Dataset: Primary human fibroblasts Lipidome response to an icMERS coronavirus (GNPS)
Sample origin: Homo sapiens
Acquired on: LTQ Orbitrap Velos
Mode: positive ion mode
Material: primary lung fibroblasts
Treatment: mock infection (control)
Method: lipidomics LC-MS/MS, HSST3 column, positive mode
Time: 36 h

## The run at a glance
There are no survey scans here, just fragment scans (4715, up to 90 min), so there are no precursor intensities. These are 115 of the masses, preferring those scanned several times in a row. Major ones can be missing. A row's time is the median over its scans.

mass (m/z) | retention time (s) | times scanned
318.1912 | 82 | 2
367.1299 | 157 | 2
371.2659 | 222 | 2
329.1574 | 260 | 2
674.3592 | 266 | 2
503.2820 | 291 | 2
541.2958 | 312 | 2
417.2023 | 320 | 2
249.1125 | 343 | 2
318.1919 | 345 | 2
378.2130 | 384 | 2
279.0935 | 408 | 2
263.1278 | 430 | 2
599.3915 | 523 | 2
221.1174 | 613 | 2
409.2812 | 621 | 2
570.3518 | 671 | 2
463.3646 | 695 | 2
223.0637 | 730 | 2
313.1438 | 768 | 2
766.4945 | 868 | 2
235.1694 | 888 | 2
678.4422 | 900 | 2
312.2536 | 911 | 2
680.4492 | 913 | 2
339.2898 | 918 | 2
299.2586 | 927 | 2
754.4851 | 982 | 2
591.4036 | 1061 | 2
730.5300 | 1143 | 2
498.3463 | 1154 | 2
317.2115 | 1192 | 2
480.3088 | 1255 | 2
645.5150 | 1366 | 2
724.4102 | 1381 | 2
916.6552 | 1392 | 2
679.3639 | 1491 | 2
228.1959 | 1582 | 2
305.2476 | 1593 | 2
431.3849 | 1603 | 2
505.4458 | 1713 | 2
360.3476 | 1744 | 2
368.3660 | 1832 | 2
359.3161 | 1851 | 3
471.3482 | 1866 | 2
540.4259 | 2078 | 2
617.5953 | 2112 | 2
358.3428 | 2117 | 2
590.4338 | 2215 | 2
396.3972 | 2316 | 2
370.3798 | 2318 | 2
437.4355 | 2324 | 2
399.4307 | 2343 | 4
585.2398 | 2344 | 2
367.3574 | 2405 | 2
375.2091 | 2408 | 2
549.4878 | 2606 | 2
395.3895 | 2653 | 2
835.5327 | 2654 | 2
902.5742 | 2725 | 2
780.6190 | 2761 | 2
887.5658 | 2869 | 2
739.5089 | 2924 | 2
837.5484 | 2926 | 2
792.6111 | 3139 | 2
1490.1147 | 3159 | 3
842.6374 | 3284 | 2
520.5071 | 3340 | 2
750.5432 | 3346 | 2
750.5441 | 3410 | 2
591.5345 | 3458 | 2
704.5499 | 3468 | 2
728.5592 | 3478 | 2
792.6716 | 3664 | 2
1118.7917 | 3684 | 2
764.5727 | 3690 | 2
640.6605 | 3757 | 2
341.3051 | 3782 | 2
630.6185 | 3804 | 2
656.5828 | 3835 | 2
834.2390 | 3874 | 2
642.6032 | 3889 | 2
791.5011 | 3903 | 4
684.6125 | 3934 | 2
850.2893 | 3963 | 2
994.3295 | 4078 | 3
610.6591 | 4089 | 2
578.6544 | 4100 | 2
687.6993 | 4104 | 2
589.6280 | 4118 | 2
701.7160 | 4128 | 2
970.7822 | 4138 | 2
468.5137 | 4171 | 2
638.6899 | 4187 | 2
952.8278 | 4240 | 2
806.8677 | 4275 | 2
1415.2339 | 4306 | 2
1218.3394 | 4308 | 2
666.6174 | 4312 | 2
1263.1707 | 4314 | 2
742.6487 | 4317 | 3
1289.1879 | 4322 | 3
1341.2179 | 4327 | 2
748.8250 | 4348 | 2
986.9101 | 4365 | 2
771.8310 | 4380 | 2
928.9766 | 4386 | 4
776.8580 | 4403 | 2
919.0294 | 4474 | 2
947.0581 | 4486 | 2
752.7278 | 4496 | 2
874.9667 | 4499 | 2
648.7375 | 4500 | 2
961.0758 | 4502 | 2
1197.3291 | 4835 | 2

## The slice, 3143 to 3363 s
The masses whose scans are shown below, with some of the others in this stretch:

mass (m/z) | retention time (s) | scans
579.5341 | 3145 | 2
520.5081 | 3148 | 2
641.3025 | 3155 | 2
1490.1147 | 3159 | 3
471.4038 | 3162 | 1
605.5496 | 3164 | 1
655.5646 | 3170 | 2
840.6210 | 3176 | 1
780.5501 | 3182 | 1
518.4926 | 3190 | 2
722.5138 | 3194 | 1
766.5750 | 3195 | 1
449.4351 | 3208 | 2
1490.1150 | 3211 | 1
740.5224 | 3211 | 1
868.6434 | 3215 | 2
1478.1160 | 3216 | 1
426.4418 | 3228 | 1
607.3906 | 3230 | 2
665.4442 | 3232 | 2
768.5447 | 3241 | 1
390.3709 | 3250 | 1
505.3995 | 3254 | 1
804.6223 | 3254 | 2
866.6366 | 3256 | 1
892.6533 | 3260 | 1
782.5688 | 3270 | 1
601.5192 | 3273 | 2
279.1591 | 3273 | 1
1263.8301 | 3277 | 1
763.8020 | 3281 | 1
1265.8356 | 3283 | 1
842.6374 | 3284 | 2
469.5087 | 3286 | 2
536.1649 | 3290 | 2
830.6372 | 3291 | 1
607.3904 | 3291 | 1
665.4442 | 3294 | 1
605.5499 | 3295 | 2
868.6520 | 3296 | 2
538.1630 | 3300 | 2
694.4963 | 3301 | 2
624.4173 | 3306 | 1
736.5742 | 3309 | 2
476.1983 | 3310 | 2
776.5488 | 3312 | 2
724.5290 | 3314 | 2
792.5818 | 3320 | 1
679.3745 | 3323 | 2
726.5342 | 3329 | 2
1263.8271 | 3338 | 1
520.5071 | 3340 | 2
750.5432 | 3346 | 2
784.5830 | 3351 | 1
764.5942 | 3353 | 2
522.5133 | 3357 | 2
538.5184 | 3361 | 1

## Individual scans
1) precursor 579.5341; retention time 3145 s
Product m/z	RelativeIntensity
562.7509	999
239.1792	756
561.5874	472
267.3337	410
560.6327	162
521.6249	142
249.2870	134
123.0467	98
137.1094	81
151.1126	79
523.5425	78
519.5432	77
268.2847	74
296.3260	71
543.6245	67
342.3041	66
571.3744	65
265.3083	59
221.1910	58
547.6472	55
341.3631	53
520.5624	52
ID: Composition C37H71O4+; not identified further. A better scan would help confirm this.

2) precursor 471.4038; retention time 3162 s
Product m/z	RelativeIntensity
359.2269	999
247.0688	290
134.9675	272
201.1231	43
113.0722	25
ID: Best ion formula, uncertain: C28H55O5+. A better scan would help confirm this. Some main peaks are unassigned, so the spectrum may be mixed.

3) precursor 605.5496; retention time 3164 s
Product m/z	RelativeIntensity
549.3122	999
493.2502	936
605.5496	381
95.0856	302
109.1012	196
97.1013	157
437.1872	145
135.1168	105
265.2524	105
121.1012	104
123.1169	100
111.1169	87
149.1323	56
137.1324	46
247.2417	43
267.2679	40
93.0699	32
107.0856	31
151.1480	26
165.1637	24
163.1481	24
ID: Best ion formula, uncertain: C39H73O4+. Some main peaks are unassigned, so the spectrum may be mixed.

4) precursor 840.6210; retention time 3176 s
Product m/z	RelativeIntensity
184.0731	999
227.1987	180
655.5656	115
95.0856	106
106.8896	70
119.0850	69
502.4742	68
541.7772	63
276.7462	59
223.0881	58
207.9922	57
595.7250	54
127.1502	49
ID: By mass alone: 119.0850 C9H11+, 95.0856 C7H11+.

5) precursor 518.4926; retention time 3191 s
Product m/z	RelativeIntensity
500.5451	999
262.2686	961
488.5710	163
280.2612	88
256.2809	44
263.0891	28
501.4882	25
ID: Composition C34H64NO2+; not identified further. A better scan would help confirm this. Some main peaks are unassigned, so the spectrum may be mixed.

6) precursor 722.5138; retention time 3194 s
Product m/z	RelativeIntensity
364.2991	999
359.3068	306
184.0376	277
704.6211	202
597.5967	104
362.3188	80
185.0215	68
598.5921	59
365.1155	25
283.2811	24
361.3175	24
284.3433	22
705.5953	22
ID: Composition C41H73NO7P+; not identified further. A better scan would help confirm this.

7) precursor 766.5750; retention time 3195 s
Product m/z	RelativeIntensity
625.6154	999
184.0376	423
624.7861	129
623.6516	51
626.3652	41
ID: Best ion formula, uncertain: C44H81NO7P+. Class: Glycerophospholipids.

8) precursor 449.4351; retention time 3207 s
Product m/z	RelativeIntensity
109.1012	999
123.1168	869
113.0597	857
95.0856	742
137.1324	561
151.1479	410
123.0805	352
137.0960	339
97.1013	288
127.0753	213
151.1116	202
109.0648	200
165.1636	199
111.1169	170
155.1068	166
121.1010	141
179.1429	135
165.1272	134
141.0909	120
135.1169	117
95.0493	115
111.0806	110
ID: By mass alone: 151.1479 C11H19+, 137.1324 C10H17+, 123.1168 C9H15+, 109.1012 C8H13+, 95.0856 C7H11+. Tentative formulas, best first: C30H57O2+ 0.76.

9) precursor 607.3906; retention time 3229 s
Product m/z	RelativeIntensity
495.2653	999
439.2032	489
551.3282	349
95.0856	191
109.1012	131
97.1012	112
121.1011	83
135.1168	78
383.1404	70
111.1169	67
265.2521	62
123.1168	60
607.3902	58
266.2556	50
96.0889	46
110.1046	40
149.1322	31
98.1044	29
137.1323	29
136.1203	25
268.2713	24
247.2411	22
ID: Mass differences fit C4H8 to 551.3282. Ion C38H56O4P+, likely [M+H]+ of C38H55O4P; structure open.
Ranked candidates for C38H55O4P [M+H]+:
- 0.15 CC(C)(C)c1ccc(OP(=O)(Oc2ccc(C(C)(C)C)cc2C(C)(C)C)Oc2ccc(C(C)(C)C)cc2C(C)(C)C)cc1 (in silico)
- 0.06 (2-tert-butylphenyl) bis(2,4-ditert-butylphenyl) phosphate, CC(C)(C)c1ccc(OP(=O)(Oc2ccccc2C(C)(C)C)Oc2ccc(C(C)(C)C)cc2C(C)(C)C)c(C(C)(C)C)c1
- 0.79 something else

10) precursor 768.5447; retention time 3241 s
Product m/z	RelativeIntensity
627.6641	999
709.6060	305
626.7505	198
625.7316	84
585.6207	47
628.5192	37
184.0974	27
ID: Best ion formula, uncertain: C43H77NO8P+. What was isolated is the M+2 isotope of that ion.

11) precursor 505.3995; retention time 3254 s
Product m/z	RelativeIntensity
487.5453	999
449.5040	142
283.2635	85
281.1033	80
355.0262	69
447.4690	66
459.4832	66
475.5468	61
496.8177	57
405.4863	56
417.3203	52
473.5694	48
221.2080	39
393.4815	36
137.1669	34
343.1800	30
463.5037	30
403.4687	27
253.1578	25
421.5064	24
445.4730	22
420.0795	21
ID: Best ion formula, uncertain: C30H53N2O4+. A better scan would help confirm this.

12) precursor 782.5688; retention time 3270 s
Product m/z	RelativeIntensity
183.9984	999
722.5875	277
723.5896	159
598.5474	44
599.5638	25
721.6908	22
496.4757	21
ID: Best ion formula, uncertain: C44H81NO8P+. A better scan would help confirm this. Some main peaks are unassigned, so the spectrum may be mixed.

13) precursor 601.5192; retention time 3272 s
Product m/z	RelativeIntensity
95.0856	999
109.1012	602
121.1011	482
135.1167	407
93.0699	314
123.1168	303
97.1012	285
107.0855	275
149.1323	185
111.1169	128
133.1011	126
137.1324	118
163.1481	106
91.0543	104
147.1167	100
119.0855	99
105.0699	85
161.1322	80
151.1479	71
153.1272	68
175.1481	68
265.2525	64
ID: Ion C39H69O4+, likely [M+H-H2O]+ of C39H70O5; structure open.

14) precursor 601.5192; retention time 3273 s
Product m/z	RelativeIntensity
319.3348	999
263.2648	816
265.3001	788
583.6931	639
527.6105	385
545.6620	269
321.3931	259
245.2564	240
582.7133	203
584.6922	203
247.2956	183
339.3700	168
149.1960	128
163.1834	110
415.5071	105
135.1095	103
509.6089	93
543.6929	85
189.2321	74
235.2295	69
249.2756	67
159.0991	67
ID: Best ion formula, uncertain: C39H69O4+.

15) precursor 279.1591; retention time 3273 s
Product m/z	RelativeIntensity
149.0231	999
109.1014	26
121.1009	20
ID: Tentatively Dibutyl phthalate, CCCCOC(=O)c1ccccc1C(=O)OCCCC or a related isomer (C16H22O4, [M+H]+).

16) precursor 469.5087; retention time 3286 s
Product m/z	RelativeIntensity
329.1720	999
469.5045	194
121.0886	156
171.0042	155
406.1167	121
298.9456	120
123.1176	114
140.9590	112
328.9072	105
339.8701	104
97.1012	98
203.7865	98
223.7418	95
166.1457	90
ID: By mass alone: 123.1176 C9H15+, 97.1012 C7H13+.

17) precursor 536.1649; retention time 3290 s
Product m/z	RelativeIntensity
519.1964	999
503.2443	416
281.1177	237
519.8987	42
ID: Reads as siloxane background ion. A better scan would help confirm this.

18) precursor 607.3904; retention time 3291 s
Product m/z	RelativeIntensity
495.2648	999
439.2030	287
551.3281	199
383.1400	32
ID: Mass differences fit C4H8 to 551.3281. Ion C38H56O4P+, likely [M+H]+ of C38H55O4P; structure open.
Ranked candidates for C38H55O4P [M+H]+:
- 0.16 CC(C)(C)c1ccc(OP(=O)(Oc2ccc(C(C)(C)C)cc2C(C)(C)C)Oc2ccc(C(C)(C)C)cc2C(C)(C)C)cc1 (in silico)
- 0.04 (2-tert-butylphenyl) bis(2,4-ditert-butylphenyl) phosphate, CC(C)(C)c1ccc(OP(=O)(Oc2ccccc2C(C)(C)C)Oc2ccc(C(C)(C)C)cc2C(C)(C)C)c(C(C)(C)C)c1
- 0.80 something else

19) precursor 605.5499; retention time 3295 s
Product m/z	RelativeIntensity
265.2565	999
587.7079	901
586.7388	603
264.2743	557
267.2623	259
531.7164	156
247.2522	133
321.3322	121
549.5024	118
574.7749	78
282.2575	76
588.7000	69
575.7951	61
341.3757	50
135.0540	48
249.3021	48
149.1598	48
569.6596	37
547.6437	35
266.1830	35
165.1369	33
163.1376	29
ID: Composition C39H73O4+; not identified further. A better scan would help confirm this.

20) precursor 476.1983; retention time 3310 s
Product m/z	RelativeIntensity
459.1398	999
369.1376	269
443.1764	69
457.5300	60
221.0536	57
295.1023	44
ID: Reads as siloxane background ion. A better scan would help confirm this.

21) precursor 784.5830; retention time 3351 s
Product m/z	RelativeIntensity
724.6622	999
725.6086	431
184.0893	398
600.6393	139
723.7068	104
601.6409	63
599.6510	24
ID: Best ion formula, uncertain: C44H83NO8P+. A better scan would help confirm this. Some main peaks are unassigned, so the spectrum may be mixed.

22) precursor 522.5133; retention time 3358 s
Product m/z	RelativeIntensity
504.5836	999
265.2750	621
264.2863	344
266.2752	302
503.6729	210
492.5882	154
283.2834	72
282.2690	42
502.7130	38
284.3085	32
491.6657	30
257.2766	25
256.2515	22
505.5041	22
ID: Best ion formula, uncertain: C34H66NO2+. What was isolated is the M+2 isotope of that ion.

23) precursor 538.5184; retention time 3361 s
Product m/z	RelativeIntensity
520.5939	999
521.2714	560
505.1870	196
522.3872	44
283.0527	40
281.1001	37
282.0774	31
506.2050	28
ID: Best ion formula, uncertain: C34H68NO3+. Another ion of the same compound would help confirm this. Some main peaks are unassigned, so the spectrum may be mixed.

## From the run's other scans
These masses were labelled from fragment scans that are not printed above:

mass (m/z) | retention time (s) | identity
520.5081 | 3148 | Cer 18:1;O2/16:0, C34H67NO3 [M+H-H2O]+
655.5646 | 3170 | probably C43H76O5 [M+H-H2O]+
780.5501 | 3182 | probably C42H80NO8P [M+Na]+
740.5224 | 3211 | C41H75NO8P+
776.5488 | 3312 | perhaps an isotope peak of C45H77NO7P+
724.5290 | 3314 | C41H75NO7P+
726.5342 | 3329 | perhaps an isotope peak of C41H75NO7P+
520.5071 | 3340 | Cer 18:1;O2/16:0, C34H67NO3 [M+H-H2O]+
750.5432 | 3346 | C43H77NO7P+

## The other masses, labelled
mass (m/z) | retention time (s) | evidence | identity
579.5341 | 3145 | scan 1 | probably C37H71O4+
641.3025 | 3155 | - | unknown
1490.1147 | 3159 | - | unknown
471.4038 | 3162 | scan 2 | tentatively C28H55O5+ (the spectrum may be mixed)
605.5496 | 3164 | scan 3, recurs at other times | tentatively C39H73O4+ (the spectrum may be mixed) (perhaps background, or a peak's tail)
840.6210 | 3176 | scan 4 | unknown
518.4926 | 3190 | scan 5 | probably C34H64NO2+ (the spectrum may be mixed)
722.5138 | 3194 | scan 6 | probably C41H73NO7P+
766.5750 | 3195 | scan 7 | tentatively C44H81NO7P+
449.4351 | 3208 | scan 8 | unknown
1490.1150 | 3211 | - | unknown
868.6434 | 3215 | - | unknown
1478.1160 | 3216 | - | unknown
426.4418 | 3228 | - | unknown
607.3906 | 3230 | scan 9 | probably C38H55O4P [M+H]+
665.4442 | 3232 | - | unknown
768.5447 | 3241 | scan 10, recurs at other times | perhaps an isotope peak of C43H77NO8P+ (perhaps background, or a peak's tail)
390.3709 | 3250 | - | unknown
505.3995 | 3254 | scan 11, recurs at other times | tentatively C30H53N2O4+ (perhaps background, or a peak's tail)
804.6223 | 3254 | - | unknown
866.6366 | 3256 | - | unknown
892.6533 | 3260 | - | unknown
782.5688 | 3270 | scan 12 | tentatively C44H81NO8P+ (the spectrum may be mixed)
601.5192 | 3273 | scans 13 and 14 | probably C39H70O5 [M+H-H2O]+
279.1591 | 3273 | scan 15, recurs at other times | tentatively Dibutyl phthalate or an isomer, C16H22O4 [M+H]+, usually a lab contaminant (perhaps background, or a peak's tail)
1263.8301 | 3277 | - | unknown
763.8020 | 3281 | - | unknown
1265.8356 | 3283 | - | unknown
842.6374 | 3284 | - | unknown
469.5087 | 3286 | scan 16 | unknown
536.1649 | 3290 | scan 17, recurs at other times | probably a siloxane background ion (perhaps background, or a peak's tail)
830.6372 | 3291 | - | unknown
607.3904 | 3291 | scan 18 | probably C38H55O4P [M+H]+
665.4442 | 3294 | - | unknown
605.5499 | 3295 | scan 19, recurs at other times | probably C39H73O4+ (perhaps background, or a peak's tail)
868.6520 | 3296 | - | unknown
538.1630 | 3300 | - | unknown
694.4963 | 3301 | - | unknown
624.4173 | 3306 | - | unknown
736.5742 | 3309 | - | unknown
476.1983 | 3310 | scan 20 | probably a siloxane background ion
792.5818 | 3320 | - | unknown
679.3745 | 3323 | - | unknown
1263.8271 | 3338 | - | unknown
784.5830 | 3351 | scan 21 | tentatively C44H83NO8P+ (the spectrum may be mixed)
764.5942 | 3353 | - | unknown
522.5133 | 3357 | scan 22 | perhaps an isotope peak of C34H66NO2+
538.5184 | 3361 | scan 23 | tentatively C34H68NO3+ (the spectrum may be mixed)